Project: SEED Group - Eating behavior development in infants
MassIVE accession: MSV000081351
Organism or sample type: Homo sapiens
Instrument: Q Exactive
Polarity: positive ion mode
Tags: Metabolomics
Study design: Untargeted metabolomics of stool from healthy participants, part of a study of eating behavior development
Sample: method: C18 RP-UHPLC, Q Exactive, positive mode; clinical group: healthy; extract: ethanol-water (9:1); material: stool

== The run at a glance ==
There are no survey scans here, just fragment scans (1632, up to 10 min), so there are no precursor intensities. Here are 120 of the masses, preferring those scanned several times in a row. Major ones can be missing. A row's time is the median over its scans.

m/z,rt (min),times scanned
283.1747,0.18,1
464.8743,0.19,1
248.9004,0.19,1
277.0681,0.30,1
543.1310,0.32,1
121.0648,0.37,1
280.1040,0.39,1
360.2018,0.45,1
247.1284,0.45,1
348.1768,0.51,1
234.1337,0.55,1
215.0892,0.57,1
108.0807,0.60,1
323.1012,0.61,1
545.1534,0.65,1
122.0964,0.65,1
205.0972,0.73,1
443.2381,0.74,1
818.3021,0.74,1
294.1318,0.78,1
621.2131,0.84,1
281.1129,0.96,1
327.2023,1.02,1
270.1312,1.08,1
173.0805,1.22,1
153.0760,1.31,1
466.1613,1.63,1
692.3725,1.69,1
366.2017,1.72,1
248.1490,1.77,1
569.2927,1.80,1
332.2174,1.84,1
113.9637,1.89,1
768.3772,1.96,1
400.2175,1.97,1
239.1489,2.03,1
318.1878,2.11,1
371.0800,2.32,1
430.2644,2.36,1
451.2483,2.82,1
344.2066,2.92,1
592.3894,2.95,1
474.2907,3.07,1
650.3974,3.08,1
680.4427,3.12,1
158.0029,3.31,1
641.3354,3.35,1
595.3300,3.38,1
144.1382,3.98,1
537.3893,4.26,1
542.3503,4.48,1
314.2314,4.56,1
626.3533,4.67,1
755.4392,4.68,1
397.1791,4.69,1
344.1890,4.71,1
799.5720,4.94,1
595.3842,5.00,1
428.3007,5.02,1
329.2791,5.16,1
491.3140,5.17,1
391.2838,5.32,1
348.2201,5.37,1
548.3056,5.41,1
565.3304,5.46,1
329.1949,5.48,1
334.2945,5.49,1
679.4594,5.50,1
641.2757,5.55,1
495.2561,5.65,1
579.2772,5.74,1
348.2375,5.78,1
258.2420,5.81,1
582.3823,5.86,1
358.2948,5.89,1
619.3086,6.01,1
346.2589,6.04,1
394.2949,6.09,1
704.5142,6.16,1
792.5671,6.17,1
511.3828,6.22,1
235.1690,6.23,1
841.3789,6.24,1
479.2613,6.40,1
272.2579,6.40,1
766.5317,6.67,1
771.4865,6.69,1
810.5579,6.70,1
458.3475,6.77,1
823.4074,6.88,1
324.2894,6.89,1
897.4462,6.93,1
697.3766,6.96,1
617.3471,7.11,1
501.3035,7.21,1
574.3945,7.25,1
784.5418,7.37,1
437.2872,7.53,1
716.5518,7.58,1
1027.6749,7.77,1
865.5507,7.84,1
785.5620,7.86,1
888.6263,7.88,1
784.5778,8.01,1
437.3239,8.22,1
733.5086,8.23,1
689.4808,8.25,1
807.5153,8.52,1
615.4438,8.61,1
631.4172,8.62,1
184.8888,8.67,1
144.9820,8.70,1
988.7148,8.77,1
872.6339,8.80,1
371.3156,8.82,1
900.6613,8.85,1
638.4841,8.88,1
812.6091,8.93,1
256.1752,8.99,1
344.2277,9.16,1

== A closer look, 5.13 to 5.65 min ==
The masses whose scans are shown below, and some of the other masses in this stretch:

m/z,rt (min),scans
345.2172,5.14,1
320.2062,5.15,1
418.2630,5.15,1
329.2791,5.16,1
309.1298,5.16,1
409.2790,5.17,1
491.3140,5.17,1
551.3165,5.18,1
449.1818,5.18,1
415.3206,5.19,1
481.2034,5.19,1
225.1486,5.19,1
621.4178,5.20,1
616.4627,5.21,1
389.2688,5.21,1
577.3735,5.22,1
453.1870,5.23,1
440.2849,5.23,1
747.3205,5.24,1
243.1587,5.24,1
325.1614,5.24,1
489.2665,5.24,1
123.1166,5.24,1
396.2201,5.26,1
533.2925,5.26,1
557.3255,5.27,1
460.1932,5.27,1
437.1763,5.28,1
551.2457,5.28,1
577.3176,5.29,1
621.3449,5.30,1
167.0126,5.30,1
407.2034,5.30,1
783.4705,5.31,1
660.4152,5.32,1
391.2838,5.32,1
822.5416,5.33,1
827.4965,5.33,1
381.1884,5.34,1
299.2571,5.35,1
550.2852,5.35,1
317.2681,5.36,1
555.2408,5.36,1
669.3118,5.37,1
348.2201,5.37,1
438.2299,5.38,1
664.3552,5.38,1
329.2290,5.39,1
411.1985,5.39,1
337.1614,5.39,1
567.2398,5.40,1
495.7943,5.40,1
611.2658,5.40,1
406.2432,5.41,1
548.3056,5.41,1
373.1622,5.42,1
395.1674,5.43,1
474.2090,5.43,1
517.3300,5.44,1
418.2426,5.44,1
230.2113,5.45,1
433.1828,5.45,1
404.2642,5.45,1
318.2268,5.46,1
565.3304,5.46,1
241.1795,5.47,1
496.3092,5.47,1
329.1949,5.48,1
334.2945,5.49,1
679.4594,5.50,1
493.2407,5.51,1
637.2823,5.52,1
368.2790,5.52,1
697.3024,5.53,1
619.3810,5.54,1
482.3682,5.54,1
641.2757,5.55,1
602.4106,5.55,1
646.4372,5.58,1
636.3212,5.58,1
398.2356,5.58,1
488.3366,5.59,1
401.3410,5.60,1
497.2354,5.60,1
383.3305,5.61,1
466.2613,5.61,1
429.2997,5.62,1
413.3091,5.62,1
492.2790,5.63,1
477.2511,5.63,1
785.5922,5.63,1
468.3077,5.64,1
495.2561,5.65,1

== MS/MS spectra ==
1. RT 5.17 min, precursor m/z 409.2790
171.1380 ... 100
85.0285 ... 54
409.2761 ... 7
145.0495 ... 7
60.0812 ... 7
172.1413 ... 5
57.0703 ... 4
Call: Best ion formula, uncertain: C23H38NO5+. The selected precursor is its M+1 isotope peak. (p = 0.57)

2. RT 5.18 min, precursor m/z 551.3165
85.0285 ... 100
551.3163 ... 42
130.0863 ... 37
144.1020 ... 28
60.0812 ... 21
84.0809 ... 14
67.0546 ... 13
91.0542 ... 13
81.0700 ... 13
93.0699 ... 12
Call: Candidate ion formulas, none certain: C25H47N2O11+ 0.54. Assuming C25H47N2O11+: assigned product ions: 144.1020 C7H14NO2+, 130.0863 C6H12NO2+, 93.0699 C7H9+, 91.0542 C7H7+, 85.0285 C4H5O2+, 84.0809 C5H10N+, 81.0700 C6H9+, 67.0546 C5H7+, 60.0812 C3H10N+.

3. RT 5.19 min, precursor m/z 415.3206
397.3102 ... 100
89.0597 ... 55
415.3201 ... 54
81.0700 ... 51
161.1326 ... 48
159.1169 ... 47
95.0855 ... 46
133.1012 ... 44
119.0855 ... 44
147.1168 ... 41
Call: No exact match. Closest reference: a known compound, CCOC(=O)CCC(C)C1CCC2C3CCC4CC(O)CCC4(C)C3CC(O)C12C ([M+H-H2O]+ 403.3207), shifted by +12.0000 (+C). Ion formula C27H43O3+. The formula is firmer than the structure.
Peak assignments:
81.0700 = C6H9+
95.0855 = C7H11+
119.0855 = C9H11+
147.1168 = C11H15+
159.1169 = C12H15+
161.1326 = C12H17+
397.3102 = C27H41O2+
415.3201 = C27H43O3+ (precursor)

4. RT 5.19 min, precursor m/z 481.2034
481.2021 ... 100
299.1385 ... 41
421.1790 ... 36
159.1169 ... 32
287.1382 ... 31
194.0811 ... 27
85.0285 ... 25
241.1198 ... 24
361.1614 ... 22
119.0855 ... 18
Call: Ion C22H34NaO10+, likely [M+Na]+ of C22H34O10; structure open. This scan alone may not settle the call. (p = 0.89).
Peak assignments:
85.0285 = C4H5O2+
119.0855 = C9H11+
159.1169 = C12H15+
241.1198 = C14H18NaO2+
361.1614 = C18H26NaO6+
481.2021 = C22H34NaO10+ (precursor)

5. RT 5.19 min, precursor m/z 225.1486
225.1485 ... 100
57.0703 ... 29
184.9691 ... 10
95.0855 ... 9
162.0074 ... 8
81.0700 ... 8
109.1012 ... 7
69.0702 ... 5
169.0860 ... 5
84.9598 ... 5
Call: Ion C13H21O3+, likely [M+H]+ of C13H20O3; structure open. (p = 0.95).
Candidates for C13H20O3 [M+H]+, with the chance of each:
6-butan-2-yl-4-hydroxy-3-(2-methylpropyl)pyran-2-one, CCC(C)c1cc(O)c(CC(C)C)c(=O)o1, p=0.11
not listed, p=0.89
Peak assignments:
57.0703 = C4H9+
69.0702 = C5H9+
81.0700 = C6H9+
95.0855 = C7H11+
109.1012 = C8H13+
169.0860 = C9H13O3+
225.1485 = C13H21O3+ (precursor)

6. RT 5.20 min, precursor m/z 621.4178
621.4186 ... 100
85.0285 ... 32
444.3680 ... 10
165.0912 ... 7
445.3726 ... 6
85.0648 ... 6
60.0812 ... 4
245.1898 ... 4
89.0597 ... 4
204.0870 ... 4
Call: [M+Na]+ of C30H62O11; a weak lead is CCCCCCCCCCOCCOCCOCCOCCOCCOCCOCCOCCOCCOCCO or something close to it. This scan alone may not settle the call. (p = 0.62).
Peak assignments:
85.0285 = C4H5O2+
85.0648 = C5H9O+
89.0597 = C4H9O2+
165.0912 = C10H13O2+
245.1898 = C17H25O+
621.4186 = C30H62NaO11+ (precursor)

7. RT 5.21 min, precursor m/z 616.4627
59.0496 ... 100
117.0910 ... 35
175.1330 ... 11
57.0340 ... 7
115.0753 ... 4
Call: Elutes with scan 6, and the two masses fit one molecule, C30H62O11, as [M+Na]+ there and [M+NH4]+ here. Going by this scan only: Likely PPG (10), CC(O)COC(C)COC(C)COC(C)COC(C)COC(C)COC(C)COC(C)COC(C)COC(C)CO (C30H62O11, [M+NH4]+). (p = 0.80). Likely class: Organooxygen compounds.
Candidates for C30H62O11 [M+NH4]+, with the chance of each:
PPG (10), CC(O)COC(C)COC(C)COC(C)COC(C)COC(C)COC(C)COC(C)COC(C)COC(C)CO, p=0.80
CC(O)COC(C)COC(C)COC(C)COC(C)COCC(C)OCC(C)OCC(C)OCC(C)OCC(C)O, p=0.06
not listed, p=0.14
Peak assignments:
57.0340 = C3H5O+
59.0496 = C3H7O+
115.0753 = C6H11O2+
117.0910 = C6H13O2+
175.1330 = C9H19O3+

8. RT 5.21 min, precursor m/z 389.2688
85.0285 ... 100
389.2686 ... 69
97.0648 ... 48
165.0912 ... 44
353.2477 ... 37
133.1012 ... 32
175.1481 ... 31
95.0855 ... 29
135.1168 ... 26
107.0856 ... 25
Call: [M+H]+ of C24H36O4; probably 7alpha-hydroxy-3-oxochol-4-en-24-oate, CC(CCC(=O)O)C1CCC2C3C(O)CC4=CC(=O)CCC4(C)C3CCC12C or a near isomer. (p = 0.71). Likely class: Steroids and steroid derivatives.
Candidates for C24H36O4 [M+H]+, with the chance of each:
7alpha-hydroxy-3-oxochol-4-en-24-oate, CC(CCC(=O)O)C1CCC2C3C(O)CC4=CC(=O)CCC4(C)C3CCC12C, p=0.41
6beta-Hydroxy-3-oxochol-4-en-24-oic Acid, CC(CCC(=O)O)C1CCC2C3CC(O)C4=CC(=O)CCC4(C)C3CCC12C, p=0.08
CC(CCC(=O)O)C1CCC2C3CCC4=CC(=O)CCC4(C)C3(O)CCC12C, p=0.05
12beta-Hydroxy-3-oxochol-4-en-24-oic Acid, CC(CCC(=O)O)C1CCC2C3CCC4=CC(=O)CCC4(C)C3CC(O)C12C, p=0.04
not listed, p=0.42
Peak assignments:
85.0285 = C4H5O2+
95.0855 = C7H11+
97.0648 = C6H9O+
107.0856 = C8H11+
135.1168 = C10H15+
165.0912 = C10H13O2+
175.1481 = C13H19+
353.2477 = C24H33O2+
389.2686 = C24H37O4+ (precursor)

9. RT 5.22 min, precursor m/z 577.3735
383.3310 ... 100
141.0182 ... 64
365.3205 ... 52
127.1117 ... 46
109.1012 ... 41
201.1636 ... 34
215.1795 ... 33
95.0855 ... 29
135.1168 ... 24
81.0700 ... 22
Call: Best ion formula, uncertain: C33H53O8+. (p = 0.74). Likely class: Steroids and steroid derivatives.
Peak assignments:
81.0700 = C6H9+
95.0855 = C7H11+
109.1012 = C8H13+
127.1117 = C8H15O+
135.1168 = C10H15+
141.0182 = C6H5O4+
201.1636 = C15H21+
215.1795 = C16H23+
365.3205 = C27H41+
383.3310 = C27H43O+

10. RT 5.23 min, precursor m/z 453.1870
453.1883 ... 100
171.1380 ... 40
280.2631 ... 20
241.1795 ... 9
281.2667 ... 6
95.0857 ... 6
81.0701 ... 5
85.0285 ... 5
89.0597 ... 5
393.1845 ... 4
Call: Best ion formula, uncertain: C24H30NaO7+. This ion alone may not settle the call. (p = 0.69).
Peak assignments:
81.0701 = C6H9+
85.0285 = C4H5O2+
95.0857 = C7H11+
171.1380 = C10H19O2+
241.1795 = C14H25O3+
453.1883 = C24H30NaO7+ (precursor)

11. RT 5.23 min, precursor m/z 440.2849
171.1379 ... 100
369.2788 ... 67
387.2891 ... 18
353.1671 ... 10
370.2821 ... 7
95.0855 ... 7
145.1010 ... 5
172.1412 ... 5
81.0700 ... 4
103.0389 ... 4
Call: Ion C20H42NO9+, likely [M+NH4]+ of C20H38O9; structure open. (p = 0.93).
Candidates for C20H38O9 [M+NH4]+, with the chance of each:
CCCCCCCC(=O)OCCOCCOCCOCCOCCOCC(=O)O, p=0.48
CCCCC(CC)C(=O)OCCOCCOCCOCCOCCOCC(=O)O, p=0.14
not listed, p=0.38
Peak assignments:
81.0700 = C6H9+
95.0855 = C7H11+
103.0389 = C4H7O3+
145.1010 = C11H13+
171.1379 = C10H19O2+

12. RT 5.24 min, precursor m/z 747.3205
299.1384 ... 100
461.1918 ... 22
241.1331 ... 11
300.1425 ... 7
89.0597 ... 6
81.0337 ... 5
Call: [M+H]+ of C39H46N4O11; a weak lead is C=CC1=C(C)C(=Cc2[nH]c(Cc3[nH]c(C=C4NC(=O)C(C)=C4C=C)c(C)c3CCC(=O)OCC3OC(O)C(O)C(O)C3O)c(CCC(=O)O)c2C)NC1=O or something close to it. (p = 0.52).
Candidates for C39H46N4O11 [M+H]+, with the chance of each:
C=CC1=C(C)C(=Cc2[nH]c(Cc3[nH]c(C=C4NC(=O)C(C)=C4C=C)c(C)c3CCC(=O)OCC3OC(O)C(O)C(O)C3O)c(CCC(=O)O)c2C)NC1=O, p=0.08
C=CC1=C(C)C(=Cc2[nH]c(Cc3[nH]c(C=C4NC(=O)C(C)=C4C=C)c(C)c3CCC(=O)O)c(CCC(=O)OC3OC(CO)C(O)C(O)C3O)c2C)NC1=O, p=0.08
C=CC1=C(C)C(=Cc2[nH]c(Cc3[nH]c(C=C4NC(=O)C(C)=C4C=C)c(C)c3CCC(=O)O)c(CCC(=O)OC3C(O)OC(CO)C(O)C3O)c2C)NC1=O (in silico), p=0.03
not listed, p=0.81
Peak assignments:
81.0337 = C5H5O+
241.1331 = C15H17N2O+
299.1384 = C17H19N2O3+
461.1918 = C23H29N2O8+

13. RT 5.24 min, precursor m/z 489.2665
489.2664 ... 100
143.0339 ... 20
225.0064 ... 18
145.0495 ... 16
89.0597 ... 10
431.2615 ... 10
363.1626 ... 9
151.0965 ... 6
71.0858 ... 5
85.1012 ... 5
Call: Ion C22H42NaO10+, likely [M+Na]+ of C22H42O10; structure open. (p = 0.81).
Candidates for C22H42O10 [M+Na]+, with the chance of each:
CCCCCCCC(=O)OCCOCCOCCOCCOCCOCCOCC(=O)O, p=0.11
CCCCC(CC)C(=O)OCCOCCOCCOCCOCCOCCOCC(=O)O, p=0.10
not listed, p=0.79
Peak assignments:
71.0858 = C5H11+
85.1012 = C6H13+
89.0597 = C4H9O2+
143.0339 = C6H7O4+
145.0495 = C6H9O4+
151.0965 = C6H15O4+
363.1626 = C14H28NaO9+
431.2615 = C20H40NaO8+
489.2664 = C22H42NaO10+ (precursor)

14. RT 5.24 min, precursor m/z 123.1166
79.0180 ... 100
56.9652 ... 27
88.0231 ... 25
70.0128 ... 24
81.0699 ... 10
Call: Best ion formula, uncertain: C9H15+. Some main peaks are unassigned, so the spectrum may be mixed.

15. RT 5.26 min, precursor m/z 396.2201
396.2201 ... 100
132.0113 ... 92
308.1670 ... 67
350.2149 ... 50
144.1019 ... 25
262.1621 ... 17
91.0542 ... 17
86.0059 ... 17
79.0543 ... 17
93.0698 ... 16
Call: Ion C21H34NO4S+, likely [M+H]+ of C21H33NO4S; structure open. (p = 0.95). Likely class: Carboxylic acids and derivatives.
Peak assignments:
79.0543 = C6H7+
86.0059 = C3H4NS+
91.0542 = C7H7+
93.0698 = C7H9+
132.0113 = C4H6NO2S+
144.1019 = C7H14NO2+
262.1621 = C16H24NS+
308.1670 = C17H26NO2S+
350.2149 = C20H32NO2S+
396.2201 = C21H34NO4S+ (precursor)

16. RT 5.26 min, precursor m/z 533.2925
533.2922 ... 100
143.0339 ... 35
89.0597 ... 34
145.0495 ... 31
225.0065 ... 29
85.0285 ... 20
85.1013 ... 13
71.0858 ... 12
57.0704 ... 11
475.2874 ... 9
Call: Ion C24H46NaO11+, likely [M+Na]+ of C24H46O11; structure open. (p = 0.89).
Candidates for C24H46O11 [M+Na]+, with the chance of each:
CCCCCCCC(=O)OCCOCCOCCOCCOCCOCCOCCOCC(=O)O, p=0.26
CCCCC(CC)C(=O)OCCOCCOCCOCCOCCOCCOCCOCC(=O)O, p=0.14
not listed, p=0.60
Peak assignments:
57.0704 = C4H9+
71.0858 = C5H11+
85.0285 = C4H5O2+
85.1013 = C6H13+
89.0597 = C4H9O2+
143.0339 = C6H7O4+
145.0495 = C6H9O4+
475.2874 = C22H44NaO9+
533.2922 = C24H46NaO11+ (precursor)

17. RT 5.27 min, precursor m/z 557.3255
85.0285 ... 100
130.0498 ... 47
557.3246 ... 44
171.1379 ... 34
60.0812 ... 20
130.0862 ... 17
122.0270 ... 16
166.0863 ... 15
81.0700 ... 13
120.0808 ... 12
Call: By mass alone: 171.1379 C10H19O2+, 130.0862 C6H12NO2+, 130.0498 C5H8NO3+, 120.0808 C8H10N+, 85.0285 C4H5O2+, 81.0700 C6H9+, 60.0812 C3H10N+. Often a marker: 85.0285 (the acylcarnitine marker); isomers are possible. Candidate ion formulas, none certain: C28H49N2O7S+ 0.15.

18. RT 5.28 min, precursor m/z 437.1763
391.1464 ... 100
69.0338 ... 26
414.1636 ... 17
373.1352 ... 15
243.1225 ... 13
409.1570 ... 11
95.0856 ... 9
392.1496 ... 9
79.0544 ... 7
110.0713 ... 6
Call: By mass alone: 110.0713 C5H8N3+, 95.0856 C7H11+, 79.0544 C6H7+, 69.0338 C4H5O+.

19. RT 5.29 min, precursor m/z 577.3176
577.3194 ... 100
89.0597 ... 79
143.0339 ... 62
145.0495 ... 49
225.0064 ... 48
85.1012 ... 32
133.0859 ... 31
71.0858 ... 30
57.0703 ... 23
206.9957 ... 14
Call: Ion C26H50NaO12+, likely [M+Na]+ of C26H50O12; structure open. (p = 0.70).
Candidates for C26H50O12 [M+Na]+, with the chance of each:
CCCCCCCC(=O)OCCOCCOCCOCCOCCOCCOCCOCCOCC(=O)O, p=0.33
CCCCC(CC)C(=O)OCCOCCOCCOCCOCCOCCOCCOCCOCC(=O)O, p=0.19
not listed, p=0.48
Peak assignments:
57.0703 = C4H9+
71.0858 = C5H11+
85.1012 = C6H13+
89.0597 = C4H9O2+
143.0339 = C6H7O4+
145.0495 = C6H9O4+
577.3194 = C26H50NaO12+ (precursor)

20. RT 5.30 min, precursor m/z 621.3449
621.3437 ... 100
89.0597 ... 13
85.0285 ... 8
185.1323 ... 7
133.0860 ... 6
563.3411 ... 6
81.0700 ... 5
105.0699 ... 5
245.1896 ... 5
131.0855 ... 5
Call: Tentatively CCCCCCCC(=O)OCCOCCOCCOCCOCCOCCOCCOCCOCCOCC(=O)O (C28H54O13, [M+Na]+). (p = 0.66). Likely class: Carboxylic acids and derivatives. This ion alone may not settle the call.
Peak assignments:
81.0700 = C6H9+
85.0285 = C4H5O2+
89.0597 = C4H9O2+
105.0699 = C8H9+
131.0855 = C10H11+
185.1323 = C14H17+
245.1896 = C17H25O+
621.3437 = C28H54NaO13+ (precursor)

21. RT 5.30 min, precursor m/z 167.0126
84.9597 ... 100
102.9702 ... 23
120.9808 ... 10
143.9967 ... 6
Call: Reads as inorganic or metal-containing ion. (p = 0.80)

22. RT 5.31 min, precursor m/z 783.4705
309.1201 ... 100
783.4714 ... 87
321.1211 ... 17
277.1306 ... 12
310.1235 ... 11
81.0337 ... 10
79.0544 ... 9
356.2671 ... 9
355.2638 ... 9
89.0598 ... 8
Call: The ion is C36H72NaO16+. This ion alone may not settle the call.

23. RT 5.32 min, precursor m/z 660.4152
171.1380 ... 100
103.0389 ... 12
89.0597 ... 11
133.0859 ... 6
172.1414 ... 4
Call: Likely CCCCCCCC(=O)OCCOCCOCCOCCOCCOCCOCCOCCOCCOCCOCC(=O)O (C30H58O14, [M+NH4]+). (p = 0.72).
Candidates for C30H58O14 [M+NH4]+, with the chance of each:
CCCCCCCC(=O)OCCOCCOCCOCCOCCOCCOCCOCCOCCOCCOCC(=O)O, p=0.72
not listed, p=0.28
Peak assignments:
89.0597 = C4H9O2+
103.0389 = C4H7O3+ (piece *CCOCC(=O)O)
171.1380 = C10H19O2+ (piece *CCOC(=O)CCCCCCC)

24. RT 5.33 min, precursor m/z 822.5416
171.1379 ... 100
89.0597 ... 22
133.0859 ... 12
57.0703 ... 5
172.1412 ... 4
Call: Likely CCCCCCCC(=O)OCCOCCOCCOCCOCCOCCOCCOCCOCCOCCOCCOCCOCCOCCOCCO (C38H76O17, [M+NH4]+). (p = 0.73). Likely class: Fatty Acyls.
Candidates for C38H76O17 [M+NH4]+, with the chance of each:
CCCCCCCC(=O)OCCOCCOCCOCCOCCOCCOCCOCCOCCOCCOCCOCCOCCOCCOCCO, p=0.73
CCCCC(CC)C(=O)OCCOCCOCCOCCOCCOCCOCCOCCOCCOCCOCCOCCOCCOCCOCCO, p=0.04
not listed, p=0.23
Peak assignments:
57.0703 = C4H9+ (piece *CCCC)
89.0597 = C4H9O2+ (piece *CCOCCO)
171.1379 = C10H19O2+ (piece *CCOC(=O)CCCCCCC)

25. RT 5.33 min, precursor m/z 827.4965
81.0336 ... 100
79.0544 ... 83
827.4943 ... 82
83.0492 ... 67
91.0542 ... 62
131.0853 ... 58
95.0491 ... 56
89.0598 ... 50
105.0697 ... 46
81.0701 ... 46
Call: Elutes with scan 24, and the two masses fit one molecule, C38H76O17, as [M+NH4]+ there and [M+Na]+ here. Tentatively CCCCCCCC(=O)OCCOCCOCCOCCOCCOCCOCCOCCOCCOCCOCCOCCOCCOCCOCCO (C38H76O17, [M+Na]+). (p = 0.69). Likely class: Fatty Acyls. This ion alone may not settle the call.
Peak assignments:
79.0544 = C6H7+
81.0336 = C5H5O+
81.0701 = C6H9+
83.0492 = C5H7O+
89.0598 = C4H9O2+
91.0542 = C7H7+
95.0491 = C6H7O+
105.0697 = C8H9+
131.0853 = C10H11+
827.4943 = C38H76NaO17+ (precursor)

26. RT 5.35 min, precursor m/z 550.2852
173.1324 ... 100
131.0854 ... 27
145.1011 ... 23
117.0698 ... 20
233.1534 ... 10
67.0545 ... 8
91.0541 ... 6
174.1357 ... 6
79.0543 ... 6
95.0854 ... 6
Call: Ion C25H44NO12+, likely [M+NH4]+ of C25H40O12; structure open. (p = 0.79).
Peak assignments:
67.0545 = C5H7+
79.0543 = C6H7+
91.0541 = C7H7+
95.0854 = C7H11+
117.0698 = C9H9+
131.0854 = C10H11+
145.1011 = C11H13+
173.1324 = C13H17+
233.1534 = C15H21O2+

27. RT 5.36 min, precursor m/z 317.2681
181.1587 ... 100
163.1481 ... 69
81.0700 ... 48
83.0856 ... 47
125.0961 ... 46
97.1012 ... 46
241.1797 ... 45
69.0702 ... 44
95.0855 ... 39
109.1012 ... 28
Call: Ion C18H37O4+, likely [M+H]+ of C18H36O4; structure open. (p = 1.00).
Peak assignments:
69.0702 = C5H9+
81.0700 = C6H9+
83.0856 = C6H11+
95.0855 = C7H11+
97.1012 = C7H13+
109.1012 = C8H13+
125.0961 = C8H13O+
163.1481 = C12H19+

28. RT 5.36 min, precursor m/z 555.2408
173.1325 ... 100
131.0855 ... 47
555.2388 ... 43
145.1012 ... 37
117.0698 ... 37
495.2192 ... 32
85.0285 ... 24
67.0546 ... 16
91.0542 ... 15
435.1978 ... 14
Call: Elutes with scan 26, and together they fit one molecule, C25H40O12, as [M+NH4]+ there and [M+Na]+ here. So this ion is probably C25H40NaO12+.
Peak assignments:
67.0546 = C5H7+
85.0285 = C4H5O2+
91.0542 = C7H7+
117.0698 = C9H9+
131.0855 = C10H11+
145.1012 = C11H13+
173.1325 = C13H17+
435.1978 = C21H32NaO8+
495.2192 = C23H36NaO10+
555.2388 = C25H40NaO12+ (precursor)

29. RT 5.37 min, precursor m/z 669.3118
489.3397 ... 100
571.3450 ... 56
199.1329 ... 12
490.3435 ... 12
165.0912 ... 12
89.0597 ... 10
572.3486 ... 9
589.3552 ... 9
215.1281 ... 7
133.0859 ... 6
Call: Ion C28H54NaO14S+, likely [M+Na]+ of C28H54O14S; structure open. This ion alone may not settle the call. (p = 0.87).
Peak assignments:
89.0597 = C4H9O2+
165.0912 = C10H13O2+
199.1329 = C11H19O3+
215.1281 = C11H19O4+
489.3397 = C24H50NaO8+
571.3450 = C28H52NaO10+
589.3552 = C28H54NaO11+

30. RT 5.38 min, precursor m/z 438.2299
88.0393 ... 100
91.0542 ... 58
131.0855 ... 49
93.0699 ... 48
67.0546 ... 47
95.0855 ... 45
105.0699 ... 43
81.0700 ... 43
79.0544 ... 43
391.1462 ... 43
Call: Candidate ion formulas, none certain: C23H36NO5S+ 0.64. If right, neutral C23H35NO5S, [M+H]+. Assuming C23H36NO5S+: assigned ions: 131.0855 C10H11+, 105.0699 C8H9+, 95.0855 C7H11+, 93.0699 C7H9+, 91.0542 C7H7+, 88.0393 C3H6NO2+, 81.0700 C6H9+, 79.0544 C6H7+, 67.0546 C5H7+. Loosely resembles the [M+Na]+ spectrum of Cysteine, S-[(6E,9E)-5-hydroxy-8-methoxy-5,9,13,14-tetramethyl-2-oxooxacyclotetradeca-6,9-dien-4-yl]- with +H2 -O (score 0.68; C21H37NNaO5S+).

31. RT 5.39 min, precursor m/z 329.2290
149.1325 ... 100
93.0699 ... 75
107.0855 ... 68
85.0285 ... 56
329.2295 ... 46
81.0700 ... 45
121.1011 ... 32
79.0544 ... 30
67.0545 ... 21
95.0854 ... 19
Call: Best ion formula, uncertain: C16H34NaO5+. This ion alone may not settle the call. (p = 0.66).
Peak assignments:
67.0545 = C5H7+
79.0544 = C6H7+
81.0700 = C6H9+
85.0285 = C4H5O2+
93.0699 = C7H9+
95.0854 = C7H11+
107.0855 = C8H11+
121.1011 = C9H13+
149.1325 = C11H17+
329.2295 = C16H34NaO5+ (precursor)

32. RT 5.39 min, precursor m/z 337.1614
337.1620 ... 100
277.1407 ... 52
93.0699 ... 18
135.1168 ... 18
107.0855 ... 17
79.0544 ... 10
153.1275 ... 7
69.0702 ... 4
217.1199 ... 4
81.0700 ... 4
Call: Ion C16H26NaO6+, likely [M+Na]+ of C16H26O6; structure open. (p = 0.73).
Candidates for C16H26O6 [M+Na]+, with the chance of each:
CC(=O)OCC(C)C1CC(OC(C)=O)C(C)C1COC(C)=O, p=0.24
CC(=O)OCC1(C)CCCC(OC(C)=O)C1(C)COC(C)=O, p=0.11
CC(=O)OC1CC(C)(C(C)C)CC(OC(C)=O)C1OC(C)=O, p=0.08
CC(=O)OCC(OC(C)=O)C(C)(C)C(C=C(C)C)OC(C)=O, p=0.08
not listed, p=0.49
Peak assignments:
69.0702 = C5H9+
79.0544 = C6H7+
81.0700 = C6H9+
93.0699 = C7H9+
107.0855 = C8H11+
135.1168 = C10H15+
153.1275 = C10H17O+
217.1199 = C12H18NaO2+
277.1407 = C14H22NaO4+
337.1620 = C16H26NaO6+ (precursor)

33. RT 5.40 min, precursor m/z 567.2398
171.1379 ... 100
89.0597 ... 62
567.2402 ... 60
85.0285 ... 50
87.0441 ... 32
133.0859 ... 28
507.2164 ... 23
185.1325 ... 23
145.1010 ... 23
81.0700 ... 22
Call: Best ion formula, uncertain: C26H40NaO12+. (p = 0.59).
Peak assignments:
81.0700 = C6H9+
85.0285 = C4H5O2+
87.0441 = C4H7O2+
89.0597 = C4H9O2+
145.1010 = C11H13+
171.1379 = C10H19O2+
185.1325 = C14H17+
567.2402 = C26H40NaO12+ (precursor)

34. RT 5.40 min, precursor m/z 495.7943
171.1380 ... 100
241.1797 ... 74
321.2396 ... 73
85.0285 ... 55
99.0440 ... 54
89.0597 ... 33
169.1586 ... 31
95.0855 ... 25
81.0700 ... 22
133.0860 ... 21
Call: By mass alone: 171.1380 C10H19O2+, 169.1586 C11H21O+, 99.0440 C5H7O2+, 95.0855 C7H11+, 89.0597 C4H9O2+, 85.0285 C4H5O2+, 81.0700 C6H9+. Often a marker: 89.0597 (polyethylene glycol unit); isomers are possible.

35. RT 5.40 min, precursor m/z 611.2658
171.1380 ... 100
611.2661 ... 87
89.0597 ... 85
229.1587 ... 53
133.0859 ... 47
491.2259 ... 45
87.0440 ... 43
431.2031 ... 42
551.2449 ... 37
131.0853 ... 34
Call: Best ion formula, uncertain: C28H44NaO13+. (p = 0.59).
Peak assignments:
87.0440 = C4H7O2+
89.0597 = C4H9O2+
131.0853 = C10H11+
171.1380 = C10H19O2+
229.1587 = C16H21O+
431.2031 = C22H32NaO7+
551.2449 = C26H40NaO11+
611.2661 = C28H44NaO13+ (precursor)

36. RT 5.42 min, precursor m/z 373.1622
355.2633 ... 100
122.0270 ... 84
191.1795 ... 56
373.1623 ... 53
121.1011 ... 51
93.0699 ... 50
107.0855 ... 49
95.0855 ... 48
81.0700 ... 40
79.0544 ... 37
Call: Best ion formula, uncertain: C19H26NaO6+. (p = 0.70).
Peak assignments:
79.0544 = C6H7+
81.0700 = C6H9+
93.0699 = C7H9+
95.0855 = C7H11+
107.0855 = C8H11+
121.1011 = C9H13+
191.1795 = C14H23+
373.1623 = C19H26NaO6+ (precursor)

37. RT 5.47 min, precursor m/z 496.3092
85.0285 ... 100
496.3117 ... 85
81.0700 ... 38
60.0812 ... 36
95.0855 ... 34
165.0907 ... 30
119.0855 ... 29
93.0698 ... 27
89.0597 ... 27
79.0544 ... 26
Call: By mass alone: 119.0855 C9H11+, 95.0855 C7H11+, 93.0698 C7H9+, 89.0597 C4H9O2+, 85.0285 C4H5O2+, 81.0700 C6H9+, 79.0544 C6H7+, 60.0812 C3H10N+. Often a marker: 89.0597 (polyethylene glycol unit), 85.0285 (the acylcarnitine marker); isomers are possible. Candidate ion formulas, none certain: C23H46NO10+ 0.09.

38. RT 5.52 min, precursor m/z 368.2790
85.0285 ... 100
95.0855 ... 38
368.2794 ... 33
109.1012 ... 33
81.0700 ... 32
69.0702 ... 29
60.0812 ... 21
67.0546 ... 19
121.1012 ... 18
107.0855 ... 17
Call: The ion is C21H38NO4+. (p = 1.00). Likely class: Fatty Acyls.
Peak assignments:
60.0812 = C3H10N+
67.0546 = C5H7+
69.0702 = C5H9+
81.0700 = C6H9+
85.0285 = C4H5O2+
95.0855 = C7H11+
107.0855 = C8H11+
109.1012 = C8H13+
121.1012 = C9H13+
368.2794 = C21H38NO4+ (precursor)

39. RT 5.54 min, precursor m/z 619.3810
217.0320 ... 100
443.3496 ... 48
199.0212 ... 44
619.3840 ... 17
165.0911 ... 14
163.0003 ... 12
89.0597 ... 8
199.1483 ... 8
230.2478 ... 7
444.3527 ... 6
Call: Ion C33H56NaO9+, likely [M+Na]+ of C33H56O9; structure open. (p = 0.92).
Peak assignments:
163.0003 = C6H4NaO4+
165.0911 = C10H13O2+
199.0212 = C6H8NaO6+
199.1483 = C15H19+
217.0320 = C6H10NaO7+
443.3496 = C27H48NaO3+
619.3840 = C33H56NaO9+ (precursor)

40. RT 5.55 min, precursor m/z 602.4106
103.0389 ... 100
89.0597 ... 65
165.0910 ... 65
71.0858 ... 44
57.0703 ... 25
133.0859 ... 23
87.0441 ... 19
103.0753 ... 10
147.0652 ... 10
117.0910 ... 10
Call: Tentatively CCCCCCCCOCCOCCOCCOCCOCCOCCOCCOCCOCCOCC(=O)O (C28H56O12, [M+NH4]+). (p = 0.60).
Candidates for C28H56O12 [M+NH4]+, with the chance of each:
CCCCCCCCOCCOCCOCCOCCOCCOCCOCCOCCOCCOCC(=O)O, p=0.60
not listed, p=0.40
Peak assignments:
57.0703 = C4H9+
71.0858 = C5H11+
87.0441 = C4H7O2+
89.0597 = C4H9O2+
103.0389 = C4H7O3+
103.0753 = C5H11O2+
117.0910 = C6H13O2+
147.0652 = C6H11O4+
165.0910 = C10H13O2+

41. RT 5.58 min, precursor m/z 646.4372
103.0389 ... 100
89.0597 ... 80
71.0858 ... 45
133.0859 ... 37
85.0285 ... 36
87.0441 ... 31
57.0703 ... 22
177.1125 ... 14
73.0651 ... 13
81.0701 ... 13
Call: Tentatively CCCCCCCCOCCOCCOCCOCCOCCOCCOCCOCCOCCOCCOCC(=O)O (C30H60O13, [M+NH4]+). (p = 0.61). Likely class: Carboxylic acids and derivatives.
Candidates for C30H60O13 [M+NH4]+, with the chance of each:
CCCCCCCCOCCOCCOCCOCCOCCOCCOCCOCCOCCOCCOCC(=O)O, p=0.61
not listed, p=0.39
Peak assignments:
57.0703 = C4H9+
71.0858 = C5H11+
73.0651 = C4H9O+
81.0701 = C6H9+
85.0285 = C4H5O2+
87.0441 = C4H7O2+
89.0597 = C4H9O2+
103.0389 = C4H7O3+
177.1125 = C8H17O4+

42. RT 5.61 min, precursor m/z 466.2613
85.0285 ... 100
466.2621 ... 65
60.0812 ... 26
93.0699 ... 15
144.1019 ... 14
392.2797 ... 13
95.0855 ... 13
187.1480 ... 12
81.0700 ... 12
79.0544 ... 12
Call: Candidate ion formulas, none certain: C25H40NO5S+ 0.86. Assuming C25H40NO5S+: peaks explained: 392.2797 C23H38NO4+, 187.1480 C14H19+, 144.1019 C7H14NO2+, 95.0855 C7H11+, 93.0699 C7H9+, 85.0285 C4H5O2+, 81.0700 C6H9+, 79.0544 C6H7+, 60.0812 C3H10N+.

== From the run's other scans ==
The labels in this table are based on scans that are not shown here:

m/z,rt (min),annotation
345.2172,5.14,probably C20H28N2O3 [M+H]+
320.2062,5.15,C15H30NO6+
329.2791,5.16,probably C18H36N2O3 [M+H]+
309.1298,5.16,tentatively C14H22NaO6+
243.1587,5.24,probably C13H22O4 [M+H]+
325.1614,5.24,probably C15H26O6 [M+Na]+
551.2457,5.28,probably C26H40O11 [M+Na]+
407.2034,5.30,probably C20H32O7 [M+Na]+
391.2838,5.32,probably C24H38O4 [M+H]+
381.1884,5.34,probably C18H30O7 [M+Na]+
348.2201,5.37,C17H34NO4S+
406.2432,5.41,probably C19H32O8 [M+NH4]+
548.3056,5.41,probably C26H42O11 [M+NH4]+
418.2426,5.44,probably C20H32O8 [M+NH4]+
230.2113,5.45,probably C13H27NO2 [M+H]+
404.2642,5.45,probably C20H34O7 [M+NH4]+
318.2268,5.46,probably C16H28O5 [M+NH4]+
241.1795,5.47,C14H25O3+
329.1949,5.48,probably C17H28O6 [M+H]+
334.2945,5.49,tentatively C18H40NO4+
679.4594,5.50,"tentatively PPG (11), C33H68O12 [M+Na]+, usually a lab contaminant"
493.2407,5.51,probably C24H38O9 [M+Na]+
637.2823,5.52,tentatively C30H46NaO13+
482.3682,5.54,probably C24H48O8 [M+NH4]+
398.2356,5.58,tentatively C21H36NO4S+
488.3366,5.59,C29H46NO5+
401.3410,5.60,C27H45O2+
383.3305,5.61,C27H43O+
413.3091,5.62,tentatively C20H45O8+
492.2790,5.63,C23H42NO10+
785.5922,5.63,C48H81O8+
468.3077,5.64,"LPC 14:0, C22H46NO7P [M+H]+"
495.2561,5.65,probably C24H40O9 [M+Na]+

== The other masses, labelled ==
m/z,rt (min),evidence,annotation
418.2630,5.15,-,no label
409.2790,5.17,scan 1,perhaps an isotope peak of C23H38NO5+
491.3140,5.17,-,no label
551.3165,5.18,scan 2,no label
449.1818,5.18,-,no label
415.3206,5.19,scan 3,C27H43O3+
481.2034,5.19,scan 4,probably C22H34O10 [M+Na]+
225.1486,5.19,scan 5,probably C13H20O3 [M+H]+
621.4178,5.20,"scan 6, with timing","tentatively CCCCCCCCCCOCCOCCOCCOCCOCCOCCOCCOCCOCCOCCO or an isomer, C30H62O11 [M+Na]+, usually a lab contaminant, though it may just be [M+Na]+ of the molecule that gives 616.4627 (likely PPG (10)), usually a lab contaminant"
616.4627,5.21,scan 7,"likely PPG (10), C30H62O11 [M+NH4]+, usually a lab contaminant"
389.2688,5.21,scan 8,"likely 7alpha-hydroxy-3-oxochol-4-en-24-oate or an isomer, C24H36O4 [M+H]+"
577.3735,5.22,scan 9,tentatively C33H53O8+
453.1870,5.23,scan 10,tentatively C24H30NaO7+
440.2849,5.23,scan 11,probably C20H38O9 [M+NH4]+
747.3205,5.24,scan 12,"tentatively C=CC1=C(C)C(=Cc2[nH]c(Cc3[nH]c(C=C4NC(=O)C(C)=C4C=C)c(C)c3CCC(=O)OCC3OC(O)C(O)C(O)C3O)c(CCC(=O)O)c2C)NC1=O or an isomer, C39H46N4O11 [M+H]+"
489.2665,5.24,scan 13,probably C22H42O10 [M+Na]+
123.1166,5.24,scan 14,tentatively C9H15+ (the spectrum may be mixed)
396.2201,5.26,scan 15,probably C21H33NO4S [M+H]+
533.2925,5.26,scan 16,probably C24H46O11 [M+Na]+
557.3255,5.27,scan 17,no label
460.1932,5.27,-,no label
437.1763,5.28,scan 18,no label
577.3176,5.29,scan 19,probably C26H50O12 [M+Na]+
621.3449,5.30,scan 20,"tentatively CCCCCCCC(=O)OCCOCCOCCOCCOCCOCCOCCOCCOCCOCC(=O)O, C28H54O13 [M+Na]+, usually a lab contaminant"
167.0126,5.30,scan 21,probably an inorganic or metal-containing ion
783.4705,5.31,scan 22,probably C36H72NaO16+
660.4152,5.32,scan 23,"likely CCCCCCCC(=O)OCCOCCOCCOCCOCCOCCOCCOCCOCCOCCOCC(=O)O, C30H58O14 [M+NH4]+, usually a lab contaminant"
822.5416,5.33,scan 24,"likely CCCCCCCC(=O)OCCOCCOCCOCCOCCOCCOCCOCCOCCOCCOCCOCCOCCOCCOCCO, C38H76O17 [M+NH4]+, usually a lab contaminant"
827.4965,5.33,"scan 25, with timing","probably [M+Na]+ of the molecule that gives 822.5416 (C38H76O17), usually a lab contaminant"
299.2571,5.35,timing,probably [M+H-H2O]+ of the molecule that gives 317.2681 (C18H36O4)
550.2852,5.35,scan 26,probably C25H40O12 [M+NH4]+
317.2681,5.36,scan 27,probably C18H36O4 [M+H]+
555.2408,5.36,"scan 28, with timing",probably [M+Na]+ of the molecule that gives 550.2852 (C25H40O12)
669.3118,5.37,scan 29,probably C28H54O14S [M+Na]+
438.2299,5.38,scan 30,no label
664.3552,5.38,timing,probably [M+NH4]+ of the molecule that gives 669.3118 (C28H54O14S)
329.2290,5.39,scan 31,tentatively C16H34NaO5+
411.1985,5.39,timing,probably [M+Na]+ of the molecule that gives 406.2432 (C19H32O8)
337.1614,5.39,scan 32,probably C16H26O6 [M+Na]+
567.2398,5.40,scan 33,tentatively C26H40NaO12+
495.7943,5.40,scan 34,no label
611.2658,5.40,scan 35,tentatively C28H44NaO13+
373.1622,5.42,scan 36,tentatively C19H26NaO6+
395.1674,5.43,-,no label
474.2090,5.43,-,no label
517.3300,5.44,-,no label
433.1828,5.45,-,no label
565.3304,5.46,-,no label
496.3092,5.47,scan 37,no label
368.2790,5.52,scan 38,C21H38NO4+
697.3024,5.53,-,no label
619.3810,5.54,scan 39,probably C33H56O9 [M+Na]+
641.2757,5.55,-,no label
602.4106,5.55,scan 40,"tentatively CCCCCCCCOCCOCCOCCOCCOCCOCCOCCOCCOCCOCC(=O)O, C28H56O12 [M+NH4]+, usually a lab contaminant"
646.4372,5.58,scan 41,"tentatively CCCCCCCCOCCOCCOCCOCCOCCOCCOCCOCCOCCOCCOCC(=O)O, C30H60O13 [M+NH4]+, usually a lab contaminant"
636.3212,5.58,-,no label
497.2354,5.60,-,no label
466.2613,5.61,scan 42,no label
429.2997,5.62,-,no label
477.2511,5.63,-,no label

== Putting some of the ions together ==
- At 5.33 min, 2 masses probably come from one molecule, likely CCCCCCCC(=O)OCCOCCOCCOCCOCCOCCOCCOCCOCCOCCOCCOCCOCCOCCOCCO (C38H76O17), usually a lab contaminant: 822.5416 [M+NH4]+ and 827.4965 [M+Na]+.
- At 5.35 min, 2 masses probably come from one molecule, C25H40O12: 550.2852 [M+NH4]+ and 555.2408 [M+Na]+.
- At 5.36 min, 2 masses probably come from one molecule, C18H36O4: 317.2681 [M+H]+ and 299.2571 [M+H-H2O]+.
- At 5.37 min, 2 masses probably come from one molecule, C28H54O14S: 669.3118 [M+Na]+ and 664.3552 [M+NH4]+.
- At 5.41 min, 2 masses probably come from one molecule, C19H32O8: 406.2432 [M+NH4]+ and 411.1985 [M+Na]+.